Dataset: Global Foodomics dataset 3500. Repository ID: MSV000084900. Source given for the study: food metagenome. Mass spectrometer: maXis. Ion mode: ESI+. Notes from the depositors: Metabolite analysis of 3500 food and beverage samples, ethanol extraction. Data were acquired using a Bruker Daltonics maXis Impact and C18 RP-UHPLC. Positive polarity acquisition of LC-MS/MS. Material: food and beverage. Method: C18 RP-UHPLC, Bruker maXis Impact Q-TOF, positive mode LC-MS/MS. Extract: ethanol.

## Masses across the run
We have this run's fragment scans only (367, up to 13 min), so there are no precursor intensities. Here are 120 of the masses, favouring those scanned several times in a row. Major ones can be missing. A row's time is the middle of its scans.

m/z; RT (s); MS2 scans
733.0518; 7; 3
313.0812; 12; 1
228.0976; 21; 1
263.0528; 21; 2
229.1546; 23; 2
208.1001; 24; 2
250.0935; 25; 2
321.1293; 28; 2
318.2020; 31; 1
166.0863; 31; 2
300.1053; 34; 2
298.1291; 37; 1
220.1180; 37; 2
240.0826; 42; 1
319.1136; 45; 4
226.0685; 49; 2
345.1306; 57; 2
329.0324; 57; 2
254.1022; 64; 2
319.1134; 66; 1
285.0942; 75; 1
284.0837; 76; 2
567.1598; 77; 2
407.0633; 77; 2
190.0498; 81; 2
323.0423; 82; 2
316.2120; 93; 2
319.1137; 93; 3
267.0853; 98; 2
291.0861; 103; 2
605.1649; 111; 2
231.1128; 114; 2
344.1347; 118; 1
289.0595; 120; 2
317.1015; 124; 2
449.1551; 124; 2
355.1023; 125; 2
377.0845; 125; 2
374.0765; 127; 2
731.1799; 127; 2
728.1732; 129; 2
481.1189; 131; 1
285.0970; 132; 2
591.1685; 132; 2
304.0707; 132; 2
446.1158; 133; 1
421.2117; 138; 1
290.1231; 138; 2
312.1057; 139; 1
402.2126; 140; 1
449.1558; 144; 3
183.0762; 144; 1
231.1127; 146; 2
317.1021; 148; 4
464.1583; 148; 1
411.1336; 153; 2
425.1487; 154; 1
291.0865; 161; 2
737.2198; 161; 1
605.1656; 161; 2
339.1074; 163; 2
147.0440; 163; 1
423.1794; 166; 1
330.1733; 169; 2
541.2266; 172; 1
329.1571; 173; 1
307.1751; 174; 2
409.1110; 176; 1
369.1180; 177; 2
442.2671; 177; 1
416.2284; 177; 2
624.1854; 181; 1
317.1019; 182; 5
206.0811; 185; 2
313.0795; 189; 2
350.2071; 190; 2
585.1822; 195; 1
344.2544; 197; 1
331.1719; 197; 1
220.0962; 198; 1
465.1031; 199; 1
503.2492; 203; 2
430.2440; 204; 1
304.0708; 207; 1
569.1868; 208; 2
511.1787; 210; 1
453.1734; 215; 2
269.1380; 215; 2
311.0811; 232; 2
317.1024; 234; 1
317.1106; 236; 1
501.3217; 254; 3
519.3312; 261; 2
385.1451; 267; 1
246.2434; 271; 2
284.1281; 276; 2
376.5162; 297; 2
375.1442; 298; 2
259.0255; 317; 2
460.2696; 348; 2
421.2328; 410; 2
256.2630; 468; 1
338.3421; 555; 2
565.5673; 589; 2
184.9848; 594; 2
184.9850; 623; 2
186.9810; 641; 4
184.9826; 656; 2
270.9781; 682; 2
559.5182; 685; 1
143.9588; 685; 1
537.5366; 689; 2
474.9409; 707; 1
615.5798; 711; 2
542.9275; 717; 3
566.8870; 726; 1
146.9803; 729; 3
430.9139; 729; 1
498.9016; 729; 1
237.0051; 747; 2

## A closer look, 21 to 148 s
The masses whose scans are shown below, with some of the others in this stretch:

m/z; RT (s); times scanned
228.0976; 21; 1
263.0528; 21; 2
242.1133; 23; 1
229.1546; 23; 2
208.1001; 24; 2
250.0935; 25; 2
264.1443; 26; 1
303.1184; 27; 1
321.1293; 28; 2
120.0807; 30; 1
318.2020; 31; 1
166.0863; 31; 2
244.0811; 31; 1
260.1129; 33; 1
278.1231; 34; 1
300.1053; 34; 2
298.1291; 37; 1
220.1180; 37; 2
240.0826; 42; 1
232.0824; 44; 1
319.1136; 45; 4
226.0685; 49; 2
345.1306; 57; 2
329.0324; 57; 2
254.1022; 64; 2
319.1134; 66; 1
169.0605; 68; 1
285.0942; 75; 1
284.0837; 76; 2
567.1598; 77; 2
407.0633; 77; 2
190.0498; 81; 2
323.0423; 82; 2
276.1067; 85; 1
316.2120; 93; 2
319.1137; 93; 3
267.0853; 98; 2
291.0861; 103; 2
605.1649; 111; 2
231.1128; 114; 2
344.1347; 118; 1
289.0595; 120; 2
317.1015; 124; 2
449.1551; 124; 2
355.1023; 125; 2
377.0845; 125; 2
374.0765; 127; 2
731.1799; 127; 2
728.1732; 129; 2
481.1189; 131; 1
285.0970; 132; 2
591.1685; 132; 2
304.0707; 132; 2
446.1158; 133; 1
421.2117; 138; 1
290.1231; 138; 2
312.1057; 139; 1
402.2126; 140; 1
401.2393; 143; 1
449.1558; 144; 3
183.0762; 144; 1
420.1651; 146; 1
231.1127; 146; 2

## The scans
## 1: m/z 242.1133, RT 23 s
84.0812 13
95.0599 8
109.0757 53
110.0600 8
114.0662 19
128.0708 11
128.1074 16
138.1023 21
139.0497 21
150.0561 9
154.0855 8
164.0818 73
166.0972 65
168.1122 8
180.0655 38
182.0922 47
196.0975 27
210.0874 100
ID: Ion formula probably C10H16N3O4+. Estimated probability 0.53.
Assigned peaks: 84.0812: C5H10N+; 95.0599: C5H7N2+; 109.0757: C6H9N2+; 110.0600: C6H8NO+; 114.0662: C4H8N3O+; 128.0708: C6H10NO2+; 128.1074: C7H14NO+; 138.1023: C7H12N3+; 139.0497: C6H7N2O2+; 154.0855: C8H12NO2+; 164.0818: C8H10N3O+; 166.0972: C8H12N3O+; 168.1122: C8H14N3O+; 180.0655: C9H10NO3+; 182.0922: C8H12N3O2+; 210.0874: C9H12N3O3+

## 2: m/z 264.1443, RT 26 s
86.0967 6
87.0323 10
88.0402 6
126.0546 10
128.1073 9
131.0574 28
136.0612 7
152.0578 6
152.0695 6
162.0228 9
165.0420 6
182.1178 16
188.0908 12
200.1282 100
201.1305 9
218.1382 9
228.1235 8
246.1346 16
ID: C11H22NO6+; most likely C11H21NO6 as [M+H]+. No structure assigned. Estimated probability 0.94.
Chance of each structure for C11H21NO6 [M+H]+: CC(C)CC(NCC(=O)C(O)C(O)CO)C(=O)O (0.19); CC(C)CC(NCC1(O)OCC(O)C1O)C(=O)O (in silico) (0.16); other (0.65)
Assigned peaks: 86.0967: C5H12N+; 88.0402: C3H6NO2+; 126.0546: C6H8NO2+; 128.1073: C7H14NO+; 136.0612: C4H10NO4+; 152.0695: C8H10NO2+; 182.1178: C10H16NO2+; 188.0908: C8H14NO4+; 200.1282: C10H18NO3+; 218.1382: C10H20NO4+; 228.1235: C11H18NO4+

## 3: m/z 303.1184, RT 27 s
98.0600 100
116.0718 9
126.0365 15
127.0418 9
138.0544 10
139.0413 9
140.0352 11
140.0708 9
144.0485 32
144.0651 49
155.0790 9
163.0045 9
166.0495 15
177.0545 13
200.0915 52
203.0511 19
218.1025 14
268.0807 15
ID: Ion formula probably C12H19N2O7+. Estimated probability 0.55. Likely class: Carboxylic acids and derivatives.
Assigned peaks: 98.0600: C5H8NO+; 138.0544: C7H8NO2+; 140.0708: C7H10NO2+; 144.0651: C6H10NO3+; 166.0495: C8H8NO3+; 177.0545: C10H9O3+; 200.0915: C9H14NO4+; 218.1025: C9H16NO5+; 268.0807: C12H14NO6+

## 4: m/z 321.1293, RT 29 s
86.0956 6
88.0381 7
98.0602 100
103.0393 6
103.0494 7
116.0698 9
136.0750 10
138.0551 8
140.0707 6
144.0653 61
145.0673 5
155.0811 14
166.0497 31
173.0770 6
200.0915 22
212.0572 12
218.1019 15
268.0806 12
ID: C12H21N2O8+; most likely C12H20N2O8 as [M+H]+. No structure assigned. Estimated probability 0.86. Likely class: Carboxylic acids and derivatives.
Assigned peaks: 86.0956: C5H12N+; 98.0602: C5H8NO+; 103.0393: C4H7O3+; 103.0494: C3H7N2O2+; 116.0698: C5H10NO2+; 136.0750: C8H10NO+; 138.0551: C7H8NO2+; 140.0707: C7H10NO2+; 144.0653: C6H10NO3+; 155.0811: C7H11N2O2+; 166.0497: C8H8NO3+; 200.0915: C9H14NO4+; 218.1019: C9H16NO5+; 268.0806: C12H14NO6+

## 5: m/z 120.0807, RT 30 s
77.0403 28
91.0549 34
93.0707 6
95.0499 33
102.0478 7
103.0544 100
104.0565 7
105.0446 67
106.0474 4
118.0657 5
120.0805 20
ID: Ion formula C8H10N+; adduct and structure open. May be an in-source fragment. Estimated probability 0.91.
Assigned peaks: 91.0549: C7H7+; 93.0707: C7H9+; 103.0544: C8H7+; 120.0805: C8H10N+ (precursor)

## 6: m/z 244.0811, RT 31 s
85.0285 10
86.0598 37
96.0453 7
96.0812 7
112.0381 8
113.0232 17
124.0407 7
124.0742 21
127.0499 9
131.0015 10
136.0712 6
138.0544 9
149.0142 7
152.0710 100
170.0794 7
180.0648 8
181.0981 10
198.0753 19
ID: Ion formula probably C10H14NO6+. Estimated probability 0.65.
Chance of each structure for C10H13NO6 [M+H]+: Cc1ncc(COC(O)C(=O)O)c(CO)c1O (0.39); other (0.61)
Assigned peaks: 85.0285: C4H5O2+; 86.0598: C4H8NO+; 96.0453: C5H6NO+; 96.0812: C6H10N+; 113.0232: C5H5O3+; 138.0544: C7H8NO2+; 152.0710: C8H10NO2+; 180.0648: C9H10NO3+; 198.0753: C9H12NO4+

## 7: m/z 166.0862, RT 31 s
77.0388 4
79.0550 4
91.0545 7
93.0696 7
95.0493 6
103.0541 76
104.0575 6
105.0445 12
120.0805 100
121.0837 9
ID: C9H11NO2, seen as [M+H]+. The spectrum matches Phenylalanine, c1ccccc1CC(N)C(=O)O (MSI level 2).
Assigned peaks: 79.0550: C6H7+ from *c1ccccc1; 91.0545: C7H7+ benzyl/tropylium; 93.0696: C7H9+ from *Cc1ccccc1; 95.0493: C6H7O+; 103.0541: C8H7+; 120.0805: C8H10N+ phenylalanine immonium

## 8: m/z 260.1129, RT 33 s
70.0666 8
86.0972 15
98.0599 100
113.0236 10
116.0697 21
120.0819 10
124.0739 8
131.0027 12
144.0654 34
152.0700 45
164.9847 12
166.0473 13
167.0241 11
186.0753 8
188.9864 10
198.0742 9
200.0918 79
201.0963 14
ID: Ion formula C11H18NO6+; adduct and structure open. Estimated probability 0.93.
Assigned peaks: 86.0972: C5H12N+; 98.0599: C5H8NO+; 113.0236: C5H5O3+; 116.0697: C5H10NO2+; 144.0654: C6H10NO3+; 152.0700: C8H10NO2+; 186.0753: C8H12NO4+; 200.0918: C9H14NO4+

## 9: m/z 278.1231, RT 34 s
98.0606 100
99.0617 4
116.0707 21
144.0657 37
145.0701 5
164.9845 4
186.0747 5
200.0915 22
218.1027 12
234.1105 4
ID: C11H20NO7+; most likely C11H19NO7 as [M+H]+. No structure assigned. Estimated probability 0.95.
Chance of each structure for C11H19NO7 [M+H]+: CC(=O)NC(CCCC(=O)OCC(O)CO)C(=O)O (in silico) (0.14); other (0.86)
Assigned peaks: 98.0606: C5H8NO+; 116.0707: C5H10NO2+; 144.0657: C6H10NO3+; 200.0915: C9H14NO4+; 218.1027: C9H16NO5+

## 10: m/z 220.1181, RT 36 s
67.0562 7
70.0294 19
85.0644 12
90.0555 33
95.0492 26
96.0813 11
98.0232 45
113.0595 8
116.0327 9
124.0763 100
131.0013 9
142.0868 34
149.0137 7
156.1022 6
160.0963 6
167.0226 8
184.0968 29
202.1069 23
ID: pantothenic acid, CC(C)(CO)C(O)C(=O)NCCC(=O)O; C9H17NO5, [M+H]+. No standard was run. Estimated probability 0.94. Likely class: Organooxygen compounds.
Chance of each structure for C9H17NO5 [M+H]+: pantothenic acid, CC(C)(CO)C(O)C(=O)NCCC(=O)O (0.94); other (0.06)
Assigned peaks: 70.0294: C3H4NO+; 85.0644: C5H9O+; 90.0555: C3H8NO2+; 95.0492: C6H7O+; 96.0813: C6H10N+; 98.0232: C4H4NO2+; 113.0595: C6H9O2+; 124.0763: C7H10NO+; 142.0868: C7H12NO2+; 156.1022: C8H14NO2+; 160.0963: C7H14NO3+ from *CNC(=O)C(O)C(C)(C)CO; 184.0968: C9H14NO3+; 202.1069: C9H16NO4+

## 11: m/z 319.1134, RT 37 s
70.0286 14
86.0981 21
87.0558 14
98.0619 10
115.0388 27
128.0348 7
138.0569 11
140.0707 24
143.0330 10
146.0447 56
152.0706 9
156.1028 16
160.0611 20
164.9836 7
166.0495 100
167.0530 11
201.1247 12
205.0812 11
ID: C12H19N2O8+; most likely C12H18N2O8 as [M+H]+. No structure assigned. Estimated probability 0.71.
Assigned peaks: 70.0286: C3H4NO+; 87.0558: C3H7N2O+; 115.0388: C5H7O3+; 128.0348: C5H6NO3+; 140.0707: C7H10NO2+; 143.0330: C6H7O4+; 146.0447: C5H8NO4+; 152.0706: C8H10NO2+; 160.0611: C6H10NO4+; 166.0495: C8H8NO3+; 205.0812: C7H13N2O5+

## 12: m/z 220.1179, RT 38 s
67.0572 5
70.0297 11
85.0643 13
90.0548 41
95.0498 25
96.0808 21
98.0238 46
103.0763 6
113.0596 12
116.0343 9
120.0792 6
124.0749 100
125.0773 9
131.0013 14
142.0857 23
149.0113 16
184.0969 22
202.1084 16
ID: pantothenic acid, CC(C)(CO)C(O)C(=O)NCCC(=O)O; C9H17NO5, [M+H]+. No standard was run. Estimated probability 0.93.
Chance of each structure for C9H17NO5 [M+H]+: pantothenic acid, CC(C)(CO)C(O)C(=O)NCCC(=O)O (0.93); other (0.07)
Assigned peaks: 70.0297: C3H4NO+; 85.0643: C5H9O+; 90.0548: C3H8NO2+; 95.0498: C6H7O+; 96.0808: C6H10N+; 98.0238: C4H4NO2+; 113.0596: C6H9O2+; 116.0343: C4H6NO3+ from *C(=O)NCCC(=O)O; 124.0749: C7H10NO+; 142.0857: C7H12NO2+; 184.0969: C9H14NO3+

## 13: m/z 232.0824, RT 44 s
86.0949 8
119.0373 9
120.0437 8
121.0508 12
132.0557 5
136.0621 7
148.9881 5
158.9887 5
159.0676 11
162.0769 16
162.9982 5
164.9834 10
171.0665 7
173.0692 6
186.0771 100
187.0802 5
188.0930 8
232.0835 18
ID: Mass differences fit CH2O2 to 186.0771. Small ions: 171.0665 C9H7N4+, 162.0769 C7H8N5+, 136.0621 C5H6N5+, 121.0508 C5H5N4+. Tentative formulas, best first: C10H10N5O2+ 0.21. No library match.

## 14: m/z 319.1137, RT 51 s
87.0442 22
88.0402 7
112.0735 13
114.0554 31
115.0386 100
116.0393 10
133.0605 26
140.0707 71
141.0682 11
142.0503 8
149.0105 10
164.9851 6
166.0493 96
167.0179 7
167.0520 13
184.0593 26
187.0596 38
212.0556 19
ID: C12H19N2O8+; most likely C12H18N2O8 as [M+H]+. No structure assigned. Estimated probability 0.98. Likely class: Carboxylic acids and derivatives.
Assigned peaks: 87.0442: C4H7O2+; 88.0402: C3H6NO2+; 114.0554: C5H8NO2+; 115.0386: C5H7O3+; 133.0605: C4H9N2O3+; 140.0707: C7H10NO2+; 142.0503: C6H8NO3+; 166.0493: C8H8NO3+; 167.0179: C4H7O7+; 184.0593: C8H10NO4+; 187.0596: C8H11O5+; 212.0556: C9H10NO5+

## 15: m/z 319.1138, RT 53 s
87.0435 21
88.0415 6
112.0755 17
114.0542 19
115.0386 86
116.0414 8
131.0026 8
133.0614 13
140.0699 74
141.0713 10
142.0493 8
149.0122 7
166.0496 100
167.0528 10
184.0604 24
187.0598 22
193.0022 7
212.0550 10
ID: C12H19N2O8+; most likely C12H18N2O8 as [M+H]+. No structure assigned. Estimated probability 0.98.
Assigned peaks: 87.0435: C4H7O2+; 112.0755: C6H10NO+; 114.0542: C5H8NO2+; 115.0386: C5H7O3+; 133.0614: C4H9N2O3+; 140.0699: C7H10NO2+; 142.0493: C6H8NO3+; 166.0496: C8H8NO3+; 184.0604: C8H10NO4+; 187.0598: C8H11O5+; 212.0550: C9H10NO5+

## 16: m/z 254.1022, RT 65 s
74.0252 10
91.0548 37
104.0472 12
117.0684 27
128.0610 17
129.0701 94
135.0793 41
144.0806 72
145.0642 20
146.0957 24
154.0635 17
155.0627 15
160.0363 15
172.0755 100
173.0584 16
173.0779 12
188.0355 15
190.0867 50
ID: C12H16NO5+; most likely C12H15NO5 as [M+H]+. No structure assigned. Estimated probability 0.99.
Assigned peaks: 91.0548: C7H7+; 128.0610: C10H8+•; 129.0701: C10H9+; 144.0806: C10H10N+; 145.0642: C10H9O+; 146.0957: C10H12N+; 172.0755: C11H10NO+; 190.0867: C11H12NO2+

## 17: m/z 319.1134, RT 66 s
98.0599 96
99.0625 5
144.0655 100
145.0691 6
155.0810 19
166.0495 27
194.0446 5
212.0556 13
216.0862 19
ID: C12H19N2O8+; most likely C12H18N2O8 as [M+H]+. No structure assigned. Estimated probability 0.89.
Assigned peaks: 98.0599: C5H8NO+; 144.0655: C6H10NO3+; 155.0810: C7H11N2O2+; 166.0495: C8H8NO3+; 194.0446: C9H8NO4+; 212.0556: C9H10NO5+; 216.0862: C9H14NO5+

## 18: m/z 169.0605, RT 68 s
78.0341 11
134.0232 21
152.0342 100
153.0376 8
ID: Ion formula C7H9N2O3+; adduct and structure open. Estimated probability 0.99.
Chance of each structure for C7H8N2O3 [M+H]+: 3-hydrazinyl-4-hydroxybenzoic acid, NNc1cc(C(=O)O)ccc1O (0.16); 5-hydrazinyl-2-hydroxybenzoic acid, NNc1ccc(O)c(C(=O)O)c1 (0.05); NNc1c(O)cccc1C(=O)O (in silico) (0.04); 3-hydrazinyl-2-hydroxybenzoic acid, NNc1cccc(C(=O)O)c1O (0.04); other (0.71)
Assigned peaks: 78.0341: C5H4N+; 134.0232: C7H4NO2+; 152.0342: C7H6NO3+

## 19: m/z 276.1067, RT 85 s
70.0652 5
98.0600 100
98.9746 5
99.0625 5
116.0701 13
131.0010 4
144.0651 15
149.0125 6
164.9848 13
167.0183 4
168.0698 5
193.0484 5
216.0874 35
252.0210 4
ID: C11H18NO7+; most likely C11H17NO7 as [M+H]+. No structure assigned. Estimated probability 0.92.
Assigned peaks: 70.0652: C4H8N+; 98.0600: C5H8NO+; 116.0701: C5H10NO2+; 144.0651: C6H10NO3+; 167.0183: C4H7O7+; 193.0484: C10H9O4+; 216.0874: C9H14NO5+

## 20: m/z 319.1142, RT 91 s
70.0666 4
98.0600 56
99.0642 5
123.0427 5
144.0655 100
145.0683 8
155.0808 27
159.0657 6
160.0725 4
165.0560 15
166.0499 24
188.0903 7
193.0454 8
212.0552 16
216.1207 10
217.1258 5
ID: C12H19N2O8+; most likely C12H18N2O8 as [M+H]+. No structure assigned. Estimated probability 0.93.
Assigned peaks: 98.0600: C5H8NO+; 144.0655: C6H10NO3+; 155.0808: C7H11N2O2+; 159.0657: C7H11O4+; 166.0499: C8H8NO3+; 193.0454: C5H9N2O6+; 212.0552: C9H10NO5+

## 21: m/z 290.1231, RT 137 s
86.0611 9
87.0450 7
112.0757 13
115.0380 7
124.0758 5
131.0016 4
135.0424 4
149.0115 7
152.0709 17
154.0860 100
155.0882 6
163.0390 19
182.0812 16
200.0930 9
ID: C12H20NO7+; most likely C12H19NO7 as [M+H]+. No structure assigned. This scan alone may not settle the call. Estimated probability 0.77.
Assigned peaks: 87.0450: C4H7O2+; 112.0757: C6H10NO+; 115.0380: C5H7O3+; 124.0758: C7H10NO+; 152.0709: C8H10NO2+; 154.0860: C8H12NO2+; 163.0390: C9H7O3+; 182.0812: C9H12NO3+

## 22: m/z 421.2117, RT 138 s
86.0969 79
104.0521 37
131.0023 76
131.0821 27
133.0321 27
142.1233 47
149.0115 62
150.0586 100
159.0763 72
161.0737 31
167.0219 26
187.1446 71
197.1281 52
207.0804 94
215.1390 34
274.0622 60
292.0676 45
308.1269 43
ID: C17H33N4O6S+; most likely C17H32N4O6S as [M+H]+. No structure assigned. Estimated probability 0.96.
Chance of each structure for C17H32N4O6S [M+H]+: CSCCC(NC(=O)CNC(=O)C(NC(=O)C(N)CC(C)C)C(C)O)C(=O)O (in silico) (0.06); CCC(C)C(N)C(=O)NC(C(=O)NCC(=O)NC(CCSC)C(=O)O)C(C)O (in silico) (0.04); other (0.90)
Assigned peaks: 86.0969: C5H12N+; 104.0521: C4H10NS+; 131.0821: C5H11N2O2+; 133.0321: C5H9O2S+; 142.1233: C8H16NO+; 150.0586: C5H12NO2S+; 159.0763: C6H11N2O3+; 161.0737: C6H13N2OS+; 167.0219: C7H5NO4+•; 187.1446: C9H19N2O2+; 197.1281: C10H17N2O2+; 215.1390: C10H19N2O3+; 274.0622: C10H14N2O5S+•; 308.1269: C11H22N3O5S+

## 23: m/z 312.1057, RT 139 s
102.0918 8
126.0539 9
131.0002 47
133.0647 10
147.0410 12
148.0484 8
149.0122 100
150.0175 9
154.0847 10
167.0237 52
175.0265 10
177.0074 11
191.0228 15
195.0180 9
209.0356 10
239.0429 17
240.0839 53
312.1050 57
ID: Appears at about the same time as scan 21, and together they fit one molecule, C12H19NO7, as [M+H]+ there and [M+Na]+ here. The ion is then C12H19NNaO7+.

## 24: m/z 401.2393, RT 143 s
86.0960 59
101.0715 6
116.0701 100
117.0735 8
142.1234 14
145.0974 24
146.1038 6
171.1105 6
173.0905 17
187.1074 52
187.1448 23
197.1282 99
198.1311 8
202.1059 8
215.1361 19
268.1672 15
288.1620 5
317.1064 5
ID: C18H33N4O6+; most likely C18H32N4O6 as [M+H]+. No structure assigned. Estimated probability 0.99.
Chance of each structure for C18H32N4O6 [M+H]+: CC(C)CC(N)C(=O)NC(C(=O)NC(C)C(=O)N1CCCC1C(=O)O)C(C)O (in silico) (0.13); CCC(C)C(N)C(=O)NC(C(=O)NC(C)C(=O)N1CCCC1C(=O)O)C(C)O (in silico) (0.06); other (0.81)
Assigned peaks: 86.0960: C5H12N+; 101.0715: C4H9N2O+; 116.0701: C5H10NO2+; 142.1234: C8H16NO+; 145.0974: C6H13N2O2+; 187.1074: C8H15N2O3+; 187.1448: C9H19N2O2+; 197.1282: C10H17N2O2+

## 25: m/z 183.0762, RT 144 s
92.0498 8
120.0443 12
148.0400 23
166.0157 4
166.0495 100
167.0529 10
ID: Mass differences fit NH3 to 166.0495, H2O + NH3 to 148.0400. Tentative formulas, best first: C8H11N2O3+ 0.93. The first would be C8H10N2O3 as [M+H]+. Under C8H11N2O3+: assigned product ions: 166.0495 C8H8NO3+, 148.0400 C8H6NO2+, 120.0443 C7H6NO+, 92.0498 C6H6N+. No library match.

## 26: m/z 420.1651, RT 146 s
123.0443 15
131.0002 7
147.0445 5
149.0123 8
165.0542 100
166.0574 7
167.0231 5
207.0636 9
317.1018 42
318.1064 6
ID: Ion formula C21H26NO8+; adduct and structure open. Estimated probability 0.91.
Assigned peaks: 123.0443: C7H7O2+; 147.0445: C9H7O2+; 165.0542: C9H9O3+; 317.1018: C17H17O6+

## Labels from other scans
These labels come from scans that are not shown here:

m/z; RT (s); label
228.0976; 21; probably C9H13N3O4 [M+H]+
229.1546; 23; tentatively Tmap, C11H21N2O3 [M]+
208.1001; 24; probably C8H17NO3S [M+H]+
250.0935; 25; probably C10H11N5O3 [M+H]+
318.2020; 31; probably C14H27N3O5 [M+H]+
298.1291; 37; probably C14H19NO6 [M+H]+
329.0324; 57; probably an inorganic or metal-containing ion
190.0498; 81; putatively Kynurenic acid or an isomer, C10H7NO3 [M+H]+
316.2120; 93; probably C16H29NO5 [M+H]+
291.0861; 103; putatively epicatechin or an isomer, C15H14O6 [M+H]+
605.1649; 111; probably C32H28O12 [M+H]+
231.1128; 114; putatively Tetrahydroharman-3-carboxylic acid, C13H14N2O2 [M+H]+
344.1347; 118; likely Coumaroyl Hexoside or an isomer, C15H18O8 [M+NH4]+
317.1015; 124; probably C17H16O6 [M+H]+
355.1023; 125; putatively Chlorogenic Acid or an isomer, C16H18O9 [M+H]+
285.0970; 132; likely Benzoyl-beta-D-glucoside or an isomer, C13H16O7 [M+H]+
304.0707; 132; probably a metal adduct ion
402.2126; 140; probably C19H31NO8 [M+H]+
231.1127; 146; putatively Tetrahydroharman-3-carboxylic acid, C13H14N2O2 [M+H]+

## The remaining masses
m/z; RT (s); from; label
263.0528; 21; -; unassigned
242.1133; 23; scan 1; tentatively C10H16N3O4+
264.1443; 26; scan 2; probably C11H21NO6 [M+H]+
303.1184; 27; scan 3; tentatively C12H19N2O7+
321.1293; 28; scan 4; probably C12H20N2O8 [M+H]+
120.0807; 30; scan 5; probably C8H10N+
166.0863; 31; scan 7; putatively Phenylalanine, C9H11NO2 [M+H]+
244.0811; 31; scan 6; tentatively C10H14NO6+
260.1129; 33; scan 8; C11H18NO6+
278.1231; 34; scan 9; probably C11H19NO7 [M+H]+
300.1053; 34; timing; probably [M+Na]+ of the molecule that gives 278.1231 (C11H19NO7)
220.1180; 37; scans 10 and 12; pantothenic acid, C9H17NO5 [M+H]+
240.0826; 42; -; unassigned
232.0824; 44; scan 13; unassigned
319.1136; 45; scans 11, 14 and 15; probably C12H18N2O8 [M+H]+
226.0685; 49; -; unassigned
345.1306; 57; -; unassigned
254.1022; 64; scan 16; probably C12H15NO5 [M+H]+
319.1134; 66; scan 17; probably C12H18N2O8 [M+H]+
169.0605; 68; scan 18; C7H9N2O3+
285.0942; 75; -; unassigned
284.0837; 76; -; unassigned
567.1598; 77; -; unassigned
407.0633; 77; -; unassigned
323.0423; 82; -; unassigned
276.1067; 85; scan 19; probably C11H17NO7 [M+H]+
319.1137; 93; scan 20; probably C12H18N2O8 [M+H]+
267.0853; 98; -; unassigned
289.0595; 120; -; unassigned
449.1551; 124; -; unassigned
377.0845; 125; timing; probably [M+Na]+ of the molecule that gives 355.1023 (putatively Chlorogenic Acid or an isomer)
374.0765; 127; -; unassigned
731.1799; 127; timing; probably [2M+Na]+ of the molecule that gives 355.1023 (putatively Chlorogenic Acid or an isomer)
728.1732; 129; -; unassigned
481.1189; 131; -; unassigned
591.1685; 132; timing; probably [2M+Na]+ of the molecule that gives 285.0970 (likely Benzoyl-beta-D-glucoside or an isomer)
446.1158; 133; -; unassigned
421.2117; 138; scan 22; probably C17H32N4O6S [M+H]+
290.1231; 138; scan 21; probably C12H19NO7 [M+H]+
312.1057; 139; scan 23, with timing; probably [M+Na]+ of the molecule that gives 290.1231 (C12H19NO7)
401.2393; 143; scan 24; probably C18H32N4O6 [M+H]+
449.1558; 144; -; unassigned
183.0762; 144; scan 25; unassigned
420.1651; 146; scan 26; C21H26NO8+

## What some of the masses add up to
- At 34 s, 2 masses probably come from one molecule, C11H19NO7: 278.1231 [M+H]+ and 300.1053 [M+Na]+.
- At 125 s, 3 masses probably come from one molecule, putatively Chlorogenic Acid or an isomer (C16H18O9): 355.1023 [M+H]+, 377.0845 [M+Na]+ and 731.1799 [2M+Na]+.
- At 132 s, 2 masses probably come from one molecule, likely Benzoyl-beta-D-glucoside or an isomer (C13H16O7): 285.0970 [M+H]+ and 591.1685 [2M+Na]+.
- At 138 s, 2 masses probably come from one molecule, C12H19NO7: 290.1231 [M+H]+ and 312.1057 [M+Na]+.